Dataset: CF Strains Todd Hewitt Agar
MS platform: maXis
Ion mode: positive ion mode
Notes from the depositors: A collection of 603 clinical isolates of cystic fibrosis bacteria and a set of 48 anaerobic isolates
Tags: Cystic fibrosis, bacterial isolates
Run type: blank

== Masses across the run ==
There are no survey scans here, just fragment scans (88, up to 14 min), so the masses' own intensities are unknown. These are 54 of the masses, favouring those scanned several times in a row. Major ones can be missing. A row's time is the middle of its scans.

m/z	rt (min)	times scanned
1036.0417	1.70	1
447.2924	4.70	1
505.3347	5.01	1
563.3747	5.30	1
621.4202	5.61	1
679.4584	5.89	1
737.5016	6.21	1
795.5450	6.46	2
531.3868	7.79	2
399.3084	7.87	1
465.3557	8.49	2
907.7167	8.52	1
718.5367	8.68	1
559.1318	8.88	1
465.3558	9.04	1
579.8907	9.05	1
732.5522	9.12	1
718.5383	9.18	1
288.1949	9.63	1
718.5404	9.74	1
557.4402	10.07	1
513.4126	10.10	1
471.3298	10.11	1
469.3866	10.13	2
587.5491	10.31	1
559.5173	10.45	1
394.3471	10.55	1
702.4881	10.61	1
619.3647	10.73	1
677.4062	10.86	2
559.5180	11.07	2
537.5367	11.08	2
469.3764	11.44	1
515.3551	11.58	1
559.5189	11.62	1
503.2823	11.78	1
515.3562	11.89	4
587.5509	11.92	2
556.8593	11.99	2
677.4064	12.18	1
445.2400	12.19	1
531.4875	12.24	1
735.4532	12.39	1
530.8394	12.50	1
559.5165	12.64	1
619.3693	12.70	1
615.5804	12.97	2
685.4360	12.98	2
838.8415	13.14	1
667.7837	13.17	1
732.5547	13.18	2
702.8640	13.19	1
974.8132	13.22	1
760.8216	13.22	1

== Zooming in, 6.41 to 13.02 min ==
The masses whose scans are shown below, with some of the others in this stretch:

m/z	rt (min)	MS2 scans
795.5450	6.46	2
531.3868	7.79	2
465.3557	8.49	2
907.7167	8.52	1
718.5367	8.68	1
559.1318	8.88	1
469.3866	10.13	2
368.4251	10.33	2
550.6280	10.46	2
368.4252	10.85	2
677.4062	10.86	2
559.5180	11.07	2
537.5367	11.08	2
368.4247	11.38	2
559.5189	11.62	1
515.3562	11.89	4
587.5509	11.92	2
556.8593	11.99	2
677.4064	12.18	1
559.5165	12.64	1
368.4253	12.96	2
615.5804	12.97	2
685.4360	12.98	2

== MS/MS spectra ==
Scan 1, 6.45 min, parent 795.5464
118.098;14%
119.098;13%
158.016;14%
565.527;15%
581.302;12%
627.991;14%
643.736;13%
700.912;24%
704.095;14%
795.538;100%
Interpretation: Fragments with one fitting formula: 118.098 C4H12N3O+.

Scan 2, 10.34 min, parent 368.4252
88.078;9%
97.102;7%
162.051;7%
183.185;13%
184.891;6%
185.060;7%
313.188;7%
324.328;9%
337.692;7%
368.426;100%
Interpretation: Ion formula probably C25H54N+. This scan alone may not settle the call.

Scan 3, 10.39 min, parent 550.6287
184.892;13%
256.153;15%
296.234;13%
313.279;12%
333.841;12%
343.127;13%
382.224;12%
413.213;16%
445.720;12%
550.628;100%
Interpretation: Ion formula probably C38H80N+. Much of the strong signal is not assigned to this ion.

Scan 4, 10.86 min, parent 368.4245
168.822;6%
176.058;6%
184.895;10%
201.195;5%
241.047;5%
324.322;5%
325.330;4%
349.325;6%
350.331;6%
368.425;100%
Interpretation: Ion formula probably C25H54N+. This scan alone may not settle the call.

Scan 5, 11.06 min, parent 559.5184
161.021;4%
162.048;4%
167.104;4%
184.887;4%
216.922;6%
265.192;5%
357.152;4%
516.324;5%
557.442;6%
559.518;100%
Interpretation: Ion formula probably C34H68N2NaO2+. This ion alone may not settle the call.

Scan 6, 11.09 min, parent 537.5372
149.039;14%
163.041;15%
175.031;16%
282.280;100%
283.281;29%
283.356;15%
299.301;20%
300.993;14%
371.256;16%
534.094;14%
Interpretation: Ion formula probably C34H69N2O2+. Much of the strong signal is not assigned to this ion.

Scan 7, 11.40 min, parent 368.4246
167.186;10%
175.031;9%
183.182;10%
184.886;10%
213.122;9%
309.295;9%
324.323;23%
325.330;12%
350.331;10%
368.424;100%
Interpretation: Ion formula probably C25H54N+. This scan alone may not settle the call.

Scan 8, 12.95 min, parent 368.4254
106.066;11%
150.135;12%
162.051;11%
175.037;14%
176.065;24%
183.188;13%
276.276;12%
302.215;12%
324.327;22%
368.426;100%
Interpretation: Ion formula probably C25H54N+. This scan alone may not settle the call. Much of the strong signal is not assigned to this ion.

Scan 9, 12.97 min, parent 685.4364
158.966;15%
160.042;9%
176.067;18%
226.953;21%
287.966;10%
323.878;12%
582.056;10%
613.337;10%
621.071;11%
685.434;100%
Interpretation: Composition C42H63NaO4P+; not identified further. This ion alone may not settle the call.

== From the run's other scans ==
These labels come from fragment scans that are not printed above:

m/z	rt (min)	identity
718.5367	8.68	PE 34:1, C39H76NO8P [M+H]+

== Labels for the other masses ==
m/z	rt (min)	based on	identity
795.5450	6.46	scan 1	no label
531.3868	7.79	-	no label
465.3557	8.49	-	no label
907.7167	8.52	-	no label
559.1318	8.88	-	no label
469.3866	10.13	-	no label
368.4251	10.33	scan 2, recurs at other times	tentatively C25H54N+ (perhaps background, or a peak's tail)
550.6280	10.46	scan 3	tentatively C38H80N+ (the spectrum may be mixed)
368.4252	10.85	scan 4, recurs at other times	tentatively C25H54N+ (perhaps background, or a peak's tail)
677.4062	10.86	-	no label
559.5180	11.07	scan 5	tentatively C34H68N2NaO2+
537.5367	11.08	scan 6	tentatively C34H69N2O2+ (the spectrum may be mixed)
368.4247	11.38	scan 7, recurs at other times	tentatively C25H54N+ (perhaps background, or a peak's tail)
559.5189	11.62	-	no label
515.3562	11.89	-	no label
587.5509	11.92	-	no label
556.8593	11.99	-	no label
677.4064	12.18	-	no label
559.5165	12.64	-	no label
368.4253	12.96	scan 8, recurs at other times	tentatively C25H54N+ (the spectrum may be mixed) (perhaps background, or a peak's tail)
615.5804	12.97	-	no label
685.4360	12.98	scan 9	probably C42H63NaO4P+